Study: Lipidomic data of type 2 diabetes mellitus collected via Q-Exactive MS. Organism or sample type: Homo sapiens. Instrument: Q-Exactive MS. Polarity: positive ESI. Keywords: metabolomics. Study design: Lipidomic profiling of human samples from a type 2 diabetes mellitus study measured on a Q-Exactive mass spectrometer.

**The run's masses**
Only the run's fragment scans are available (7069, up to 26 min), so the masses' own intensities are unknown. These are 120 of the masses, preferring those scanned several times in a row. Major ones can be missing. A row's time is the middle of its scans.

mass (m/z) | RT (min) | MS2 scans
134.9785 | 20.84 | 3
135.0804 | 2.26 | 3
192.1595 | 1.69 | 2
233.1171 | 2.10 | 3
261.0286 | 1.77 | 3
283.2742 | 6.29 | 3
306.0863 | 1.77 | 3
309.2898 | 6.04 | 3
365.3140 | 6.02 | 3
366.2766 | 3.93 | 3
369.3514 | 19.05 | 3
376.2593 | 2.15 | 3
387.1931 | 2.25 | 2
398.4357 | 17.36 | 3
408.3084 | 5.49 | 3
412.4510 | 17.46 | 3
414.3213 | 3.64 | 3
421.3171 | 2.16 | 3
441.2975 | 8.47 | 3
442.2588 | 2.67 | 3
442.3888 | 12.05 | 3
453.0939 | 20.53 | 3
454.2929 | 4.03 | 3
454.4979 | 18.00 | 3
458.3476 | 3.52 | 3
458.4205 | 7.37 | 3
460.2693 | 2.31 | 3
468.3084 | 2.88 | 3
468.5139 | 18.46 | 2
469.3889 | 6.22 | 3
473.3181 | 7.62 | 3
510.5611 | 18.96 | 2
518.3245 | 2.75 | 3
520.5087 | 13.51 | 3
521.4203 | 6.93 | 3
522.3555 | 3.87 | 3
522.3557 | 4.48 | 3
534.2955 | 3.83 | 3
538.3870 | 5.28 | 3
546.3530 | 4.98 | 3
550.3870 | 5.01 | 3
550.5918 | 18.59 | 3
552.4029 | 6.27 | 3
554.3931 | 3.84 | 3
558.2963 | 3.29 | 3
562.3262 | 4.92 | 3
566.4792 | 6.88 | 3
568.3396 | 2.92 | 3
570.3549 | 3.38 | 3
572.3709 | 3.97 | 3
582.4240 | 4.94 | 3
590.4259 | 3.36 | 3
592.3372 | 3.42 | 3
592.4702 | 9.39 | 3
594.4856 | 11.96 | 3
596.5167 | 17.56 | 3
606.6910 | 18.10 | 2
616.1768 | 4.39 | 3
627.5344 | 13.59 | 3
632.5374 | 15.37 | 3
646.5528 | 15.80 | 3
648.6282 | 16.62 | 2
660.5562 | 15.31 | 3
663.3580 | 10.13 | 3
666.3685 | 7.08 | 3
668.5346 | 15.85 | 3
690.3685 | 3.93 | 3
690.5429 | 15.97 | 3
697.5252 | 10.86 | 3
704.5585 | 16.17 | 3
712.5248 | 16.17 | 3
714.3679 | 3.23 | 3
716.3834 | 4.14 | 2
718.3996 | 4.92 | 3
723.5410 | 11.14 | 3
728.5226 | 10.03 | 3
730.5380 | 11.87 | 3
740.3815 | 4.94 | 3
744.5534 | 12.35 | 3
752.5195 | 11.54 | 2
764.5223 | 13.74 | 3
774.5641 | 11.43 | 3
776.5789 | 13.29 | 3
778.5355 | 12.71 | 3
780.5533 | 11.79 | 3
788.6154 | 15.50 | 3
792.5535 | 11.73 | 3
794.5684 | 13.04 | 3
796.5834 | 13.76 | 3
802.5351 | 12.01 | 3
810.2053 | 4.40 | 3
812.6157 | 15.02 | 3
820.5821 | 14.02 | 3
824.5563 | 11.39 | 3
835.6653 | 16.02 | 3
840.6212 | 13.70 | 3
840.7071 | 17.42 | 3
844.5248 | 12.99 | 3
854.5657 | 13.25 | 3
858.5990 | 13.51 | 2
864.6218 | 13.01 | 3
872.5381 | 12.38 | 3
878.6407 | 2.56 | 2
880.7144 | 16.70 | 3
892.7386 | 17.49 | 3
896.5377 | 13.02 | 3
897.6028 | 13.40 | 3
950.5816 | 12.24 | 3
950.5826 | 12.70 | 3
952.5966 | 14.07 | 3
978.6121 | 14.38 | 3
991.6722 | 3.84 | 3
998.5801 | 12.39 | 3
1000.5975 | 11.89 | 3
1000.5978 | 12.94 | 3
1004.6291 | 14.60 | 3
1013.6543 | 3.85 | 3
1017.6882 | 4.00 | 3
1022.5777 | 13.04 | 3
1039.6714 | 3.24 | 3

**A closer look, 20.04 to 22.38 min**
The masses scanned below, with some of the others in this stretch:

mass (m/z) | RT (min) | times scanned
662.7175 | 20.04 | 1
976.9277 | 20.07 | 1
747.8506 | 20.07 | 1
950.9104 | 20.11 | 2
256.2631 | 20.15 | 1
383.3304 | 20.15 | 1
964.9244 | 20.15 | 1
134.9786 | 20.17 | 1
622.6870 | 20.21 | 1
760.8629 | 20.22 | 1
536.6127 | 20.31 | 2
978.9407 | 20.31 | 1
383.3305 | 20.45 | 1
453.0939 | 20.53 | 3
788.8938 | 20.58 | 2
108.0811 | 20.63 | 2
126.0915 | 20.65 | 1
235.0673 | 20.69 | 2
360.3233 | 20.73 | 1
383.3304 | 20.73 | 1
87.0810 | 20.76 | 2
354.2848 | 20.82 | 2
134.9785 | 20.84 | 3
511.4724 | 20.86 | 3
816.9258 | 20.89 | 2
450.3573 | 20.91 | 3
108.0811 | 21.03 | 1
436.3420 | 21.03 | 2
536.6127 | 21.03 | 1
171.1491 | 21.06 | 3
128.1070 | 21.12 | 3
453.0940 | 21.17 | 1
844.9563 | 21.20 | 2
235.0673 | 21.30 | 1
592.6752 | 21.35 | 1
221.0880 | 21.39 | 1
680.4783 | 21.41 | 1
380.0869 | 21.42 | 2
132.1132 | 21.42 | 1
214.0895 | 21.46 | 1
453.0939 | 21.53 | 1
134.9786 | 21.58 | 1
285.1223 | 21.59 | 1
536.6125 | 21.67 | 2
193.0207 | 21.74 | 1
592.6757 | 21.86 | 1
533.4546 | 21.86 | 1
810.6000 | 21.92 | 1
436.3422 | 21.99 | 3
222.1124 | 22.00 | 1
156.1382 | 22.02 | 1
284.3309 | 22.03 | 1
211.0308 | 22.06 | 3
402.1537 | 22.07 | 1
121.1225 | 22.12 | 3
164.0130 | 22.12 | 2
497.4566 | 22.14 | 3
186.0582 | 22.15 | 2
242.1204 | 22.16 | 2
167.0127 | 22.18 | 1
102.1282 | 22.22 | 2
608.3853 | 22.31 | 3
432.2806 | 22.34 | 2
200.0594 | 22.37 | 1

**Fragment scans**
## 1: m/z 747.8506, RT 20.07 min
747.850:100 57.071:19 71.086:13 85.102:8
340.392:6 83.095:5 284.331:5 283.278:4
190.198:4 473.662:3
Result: By mass alone: 85.102 C6H13+, 71.086 C5H11+, 57.071 C4H9+.

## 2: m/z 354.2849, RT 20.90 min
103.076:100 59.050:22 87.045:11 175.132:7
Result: Ion C17H40NO6+, likely [M+NH4]+ of C17H36O6; structure open. Likely class: Organooxygen compounds.
Fragment ions:
59.050 C3H7O+
87.045 C4H7O2+
103.076 C5H11O2+
175.132 C9H19O3+
Candidates for C17H36O6 [M+NH4]+, with the chance of each:
CCCCOCCOCCOCOCCOCCOCCCC, p=0.42
not listed, p=0.58

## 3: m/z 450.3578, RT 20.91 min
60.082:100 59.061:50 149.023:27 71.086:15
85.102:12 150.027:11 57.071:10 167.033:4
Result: Ion formula C27H48NO4+; adduct and structure open. This ion alone may not settle the call.
Fragment ions:
57.071 C4H9+
71.086 C5H11+
85.102 C6H13+
149.023 C8H5O3+
167.033 C8H7O4+

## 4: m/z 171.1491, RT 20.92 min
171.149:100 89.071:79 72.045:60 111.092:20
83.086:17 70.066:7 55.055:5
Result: Ion C9H19N2O+, likely [M+H]+ of C9H18N2O; structure open.
Fragment ions:
55.055 C4H7+
70.066 C4H8N+
72.045 C3H6NO+ (C6H13N lost)
83.086 C6H11+ (C3H8N2O lost)
89.071 C3H9N2O+ (C6H10 lost)
111.092 C6H11N2+ (C3H8O lost)
171.149 C9H19N2O+ (precursor)
Candidates for C9H18N2O [M+H]+, with the chance of each:
3-Cyclohexyl-1,1-dimethylurea, CN(C)C(=O)NC1CCCCC1, p=0.28
not listed, p=0.72

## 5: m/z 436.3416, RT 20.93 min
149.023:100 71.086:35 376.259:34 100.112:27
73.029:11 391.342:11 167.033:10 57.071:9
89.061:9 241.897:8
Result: Ion formula C26H46NO4+; adduct and structure open. Likely class: Benzene and substituted derivatives.
Fragment ions:
57.071 C4H9+
71.086 C5H11+
73.029 C3H5O2+
149.023 C8H5O3+
167.033 C8H7O4+

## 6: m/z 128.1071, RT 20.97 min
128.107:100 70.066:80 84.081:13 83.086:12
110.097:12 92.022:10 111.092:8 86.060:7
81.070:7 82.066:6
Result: Ion formula C7H14NO+; adduct and structure open.
Fragment ions:
70.066 C4H8N+ (C3H6O lost)
81.070 C6H9+ (CH5NO lost)
82.066 C5H8N+ (C2H6O lost)
83.086 C6H11+ (CH3NO lost)
84.081 C5H10N+ (C2H4O lost)
86.060 C4H8NO+ (C3H6 lost)
110.097 C7H12N+ (H2O lost)
128.107 C7H14NO+ (precursor)

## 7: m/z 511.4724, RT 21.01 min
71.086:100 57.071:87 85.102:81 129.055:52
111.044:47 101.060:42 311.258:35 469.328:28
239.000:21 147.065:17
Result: Ion formula C32H63O4+; adduct and structure open. Likely class: Fatty Acyls.
Fragment ions:
57.071 C4H9+
71.086 C5H11+
85.102 C6H13+
101.060 C5H9O2+
111.044 C6H7O2+
129.055 C6H9O3+
147.065 C6H11O4+

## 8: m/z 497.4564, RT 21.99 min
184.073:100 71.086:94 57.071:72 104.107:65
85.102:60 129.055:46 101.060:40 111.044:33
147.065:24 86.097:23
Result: By mass alone: 129.055 C6H9O3+, 111.044 C6H7O2+, 104.107 C5H14NO+, 101.060 C5H9O2+, 86.097 C5H12N+, 85.102 C6H13+, 71.086 C5H11+.

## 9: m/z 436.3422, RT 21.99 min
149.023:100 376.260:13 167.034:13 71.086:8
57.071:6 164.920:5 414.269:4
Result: Ion C26H46NO4+, likely [M+NH4]+ of C26H42O4; structure open. Likely class: Benzene and substituted derivatives. A better scan would help confirm this.
Fragment ions:
57.071 C4H9+
71.086 C5H11+
149.023 C8H5O3+
167.034 C8H7O4+

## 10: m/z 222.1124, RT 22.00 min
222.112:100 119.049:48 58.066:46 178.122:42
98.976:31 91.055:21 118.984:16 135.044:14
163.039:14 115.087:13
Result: Ion formula probably C12H16NO3+.
Fragment ions:
58.066 C3H8N+
91.055 C7H7+
119.049 C8H7O+
135.044 C8H7O2+ (C4H9NO lost)
163.039 C9H7O3+ (C3H9N lost)
178.122 C11H16NO+ (CO2 lost)
222.112 C12H16NO3+ (precursor)

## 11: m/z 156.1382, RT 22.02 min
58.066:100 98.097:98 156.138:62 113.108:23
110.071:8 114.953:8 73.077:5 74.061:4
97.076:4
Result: Tentatively Triacetonamine, CC1(C)CC(=O)CC(C)(C)N1 (C9H17NO, [M+H]+).
Fragment ions:
58.066 C3H8N+ (C6H10O lost)
74.061 C3H8NO+ (C6H10 lost)
98.097 C6H12N+ (C3H6O lost)
156.138 C9H18NO+ (precursor)
Candidates for C9H17NO [M+H]+, with the chance of each:
Triacetonamine, CC1(C)CC(=O)CC(C)(C)N1, p=0.65
not listed, p=0.35

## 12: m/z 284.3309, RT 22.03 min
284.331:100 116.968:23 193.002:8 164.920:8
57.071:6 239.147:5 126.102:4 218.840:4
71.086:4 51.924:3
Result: Ion formula probably C19H42N+. A better scan would help confirm this.

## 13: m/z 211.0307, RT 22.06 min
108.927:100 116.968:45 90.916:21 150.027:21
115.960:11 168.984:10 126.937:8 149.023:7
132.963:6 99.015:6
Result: Likely inorganic or metal-containing ion.

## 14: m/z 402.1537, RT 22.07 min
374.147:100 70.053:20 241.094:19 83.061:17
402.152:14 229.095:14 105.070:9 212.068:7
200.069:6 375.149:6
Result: By mass alone: 105.070 C8H9+, 83.061 C4H7N2+. Tentative formulas, best first: C15H22ClN9NaO+, score 0.39.

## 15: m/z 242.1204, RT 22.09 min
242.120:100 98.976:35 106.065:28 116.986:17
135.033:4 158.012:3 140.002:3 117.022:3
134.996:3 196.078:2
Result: By mass alone: 106.065 C7H8N+.

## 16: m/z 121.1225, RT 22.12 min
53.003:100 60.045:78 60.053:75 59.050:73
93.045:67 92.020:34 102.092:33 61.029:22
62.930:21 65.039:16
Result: Unassigned.

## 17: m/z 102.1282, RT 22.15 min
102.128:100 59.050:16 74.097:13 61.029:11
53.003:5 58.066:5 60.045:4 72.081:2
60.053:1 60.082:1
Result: Ion formula probably C6H16N+.

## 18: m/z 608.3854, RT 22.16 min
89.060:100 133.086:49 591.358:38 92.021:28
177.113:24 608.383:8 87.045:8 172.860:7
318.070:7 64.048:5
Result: [M+NH4]+ of C26H54O14; probably HO-PEG13-OH, OCCOCCOCCOCCOCCOCCOCCOCCOCCOCCOCCOCCOCCO or a near isomer. Likely class: Organooxygen compounds.
Fragment ions:
87.045 C4H7O2+
89.060 C4H9O2+
133.086 C6H13O3+
177.113 C8H17O4+
608.383 C26H58NO14+ (precursor)
Candidates for C26H54O14 [M+NH4]+, with the chance of each:
HO-PEG13-OH, OCCOCCOCCOCCOCCOCCOCCOCCOCCOCCOCCOCCOCCO, p=0.49
not listed, p=0.51

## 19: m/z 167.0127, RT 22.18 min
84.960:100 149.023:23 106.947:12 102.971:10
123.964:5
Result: Likely inorganic or metal-containing ion.

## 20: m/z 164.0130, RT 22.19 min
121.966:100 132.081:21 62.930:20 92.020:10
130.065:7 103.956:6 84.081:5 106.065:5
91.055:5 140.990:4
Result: Losses from the precursor: C3H6 to 121.966.

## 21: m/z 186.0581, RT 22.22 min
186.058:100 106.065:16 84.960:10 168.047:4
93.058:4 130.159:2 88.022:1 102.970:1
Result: Ion formula probably C8H12NO2S+. May be an in-source fragment.
Fragment ions:
88.022 C3H6NS+ (C5H6O2 lost)
93.058 C6H7N+•
106.065 C7H8N+ (CH4O2S lost)
168.047 C8H10NOS+ (H2O lost)
186.058 C8H12NO2S+ (precursor)

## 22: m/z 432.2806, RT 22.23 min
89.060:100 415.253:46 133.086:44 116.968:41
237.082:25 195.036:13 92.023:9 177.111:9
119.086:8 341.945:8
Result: Ion formula probably C18H42NO10+. This spectrum alone may not be enough to confirm it.
Fragment ions:
89.060 C4H9O2+
119.086 C9H11+
133.086 C6H13O3+
Candidates for C18H38O10 [M+NH4]+, with the chance of each:
Nonaethylene glycol, OCCOCCOCCOCCOCCOCCOCCOCCOCCO, p=0.48
not listed, p=0.52

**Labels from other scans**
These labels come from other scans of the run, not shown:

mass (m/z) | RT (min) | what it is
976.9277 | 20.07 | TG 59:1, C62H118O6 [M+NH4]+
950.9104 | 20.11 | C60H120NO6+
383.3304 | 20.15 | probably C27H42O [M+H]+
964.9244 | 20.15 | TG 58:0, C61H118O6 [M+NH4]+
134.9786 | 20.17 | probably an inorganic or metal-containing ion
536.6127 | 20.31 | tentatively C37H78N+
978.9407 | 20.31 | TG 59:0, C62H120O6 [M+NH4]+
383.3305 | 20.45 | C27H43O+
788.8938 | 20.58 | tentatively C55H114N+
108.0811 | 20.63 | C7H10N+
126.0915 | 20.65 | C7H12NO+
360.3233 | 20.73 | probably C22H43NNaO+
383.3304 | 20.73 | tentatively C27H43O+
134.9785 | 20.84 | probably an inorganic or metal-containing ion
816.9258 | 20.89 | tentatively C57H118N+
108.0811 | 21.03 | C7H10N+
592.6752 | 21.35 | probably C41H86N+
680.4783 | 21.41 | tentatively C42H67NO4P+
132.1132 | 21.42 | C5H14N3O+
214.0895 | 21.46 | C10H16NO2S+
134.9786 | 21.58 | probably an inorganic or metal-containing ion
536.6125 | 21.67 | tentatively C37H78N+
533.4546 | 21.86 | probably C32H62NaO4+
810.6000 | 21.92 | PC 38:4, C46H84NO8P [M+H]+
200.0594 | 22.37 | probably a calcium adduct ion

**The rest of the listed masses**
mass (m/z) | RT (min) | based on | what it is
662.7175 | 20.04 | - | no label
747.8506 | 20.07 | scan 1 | no label
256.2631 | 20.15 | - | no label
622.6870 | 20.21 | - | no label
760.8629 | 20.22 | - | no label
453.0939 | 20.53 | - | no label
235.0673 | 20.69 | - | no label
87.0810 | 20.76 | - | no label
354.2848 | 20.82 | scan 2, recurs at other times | probably C17H36O6 [M+NH4]+ (perhaps background, or a peak's tail)
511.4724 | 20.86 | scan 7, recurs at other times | C32H63O4+ (perhaps background, or a peak's tail)
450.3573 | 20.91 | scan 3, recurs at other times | probably C27H48NO4+ (perhaps background, or a peak's tail)
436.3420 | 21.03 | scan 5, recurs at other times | C26H46NO4+ (perhaps background, or a peak's tail)
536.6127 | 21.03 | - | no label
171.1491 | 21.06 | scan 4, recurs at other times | probably C9H18N2O [M+H]+ (perhaps background, or a peak's tail)
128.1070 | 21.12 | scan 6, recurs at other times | C7H14NO+ (perhaps background, or a peak's tail)
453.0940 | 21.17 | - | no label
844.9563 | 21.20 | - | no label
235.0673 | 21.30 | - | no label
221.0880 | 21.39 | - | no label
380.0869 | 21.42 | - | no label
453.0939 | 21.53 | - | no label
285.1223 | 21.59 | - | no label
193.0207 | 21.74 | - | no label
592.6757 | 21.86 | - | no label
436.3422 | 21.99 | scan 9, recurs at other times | probably C26H42O4 [M+NH4]+ (perhaps background, or a peak's tail)
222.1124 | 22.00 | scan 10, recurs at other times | tentatively C12H16NO3+ (perhaps background, or a peak's tail)
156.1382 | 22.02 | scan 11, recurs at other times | tentatively Triacetonamine, C9H17NO [M+H]+, usually a lab contaminant (perhaps background, or a peak's tail)
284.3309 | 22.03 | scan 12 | tentatively C19H42N+
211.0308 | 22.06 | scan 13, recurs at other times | probably an inorganic or metal-containing ion (perhaps background, or a peak's tail)
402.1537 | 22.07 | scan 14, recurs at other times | no label (perhaps background, or a peak's tail)
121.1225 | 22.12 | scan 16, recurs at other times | no label (perhaps background, or a peak's tail)
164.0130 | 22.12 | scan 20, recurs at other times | no label (perhaps background, or a peak's tail)
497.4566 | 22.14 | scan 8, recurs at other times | no label (perhaps background, or a peak's tail)
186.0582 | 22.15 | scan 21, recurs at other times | tentatively C8H12NO2S+ (perhaps background, or a peak's tail)
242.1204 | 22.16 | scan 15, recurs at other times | no label (perhaps background, or a peak's tail)
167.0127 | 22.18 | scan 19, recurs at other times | probably an inorganic or metal-containing ion (perhaps background, or a peak's tail)
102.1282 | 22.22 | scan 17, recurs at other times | tentatively C6H16N+ (perhaps background, or a peak's tail)
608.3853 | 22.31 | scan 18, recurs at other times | likely HO-PEG13-OH or an isomer, C26H54O14 [M+NH4]+, usually a lab contaminant (perhaps background, or a peak's tail)
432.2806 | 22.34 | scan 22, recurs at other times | tentatively C18H42NO10+ (perhaps background, or a peak's tail)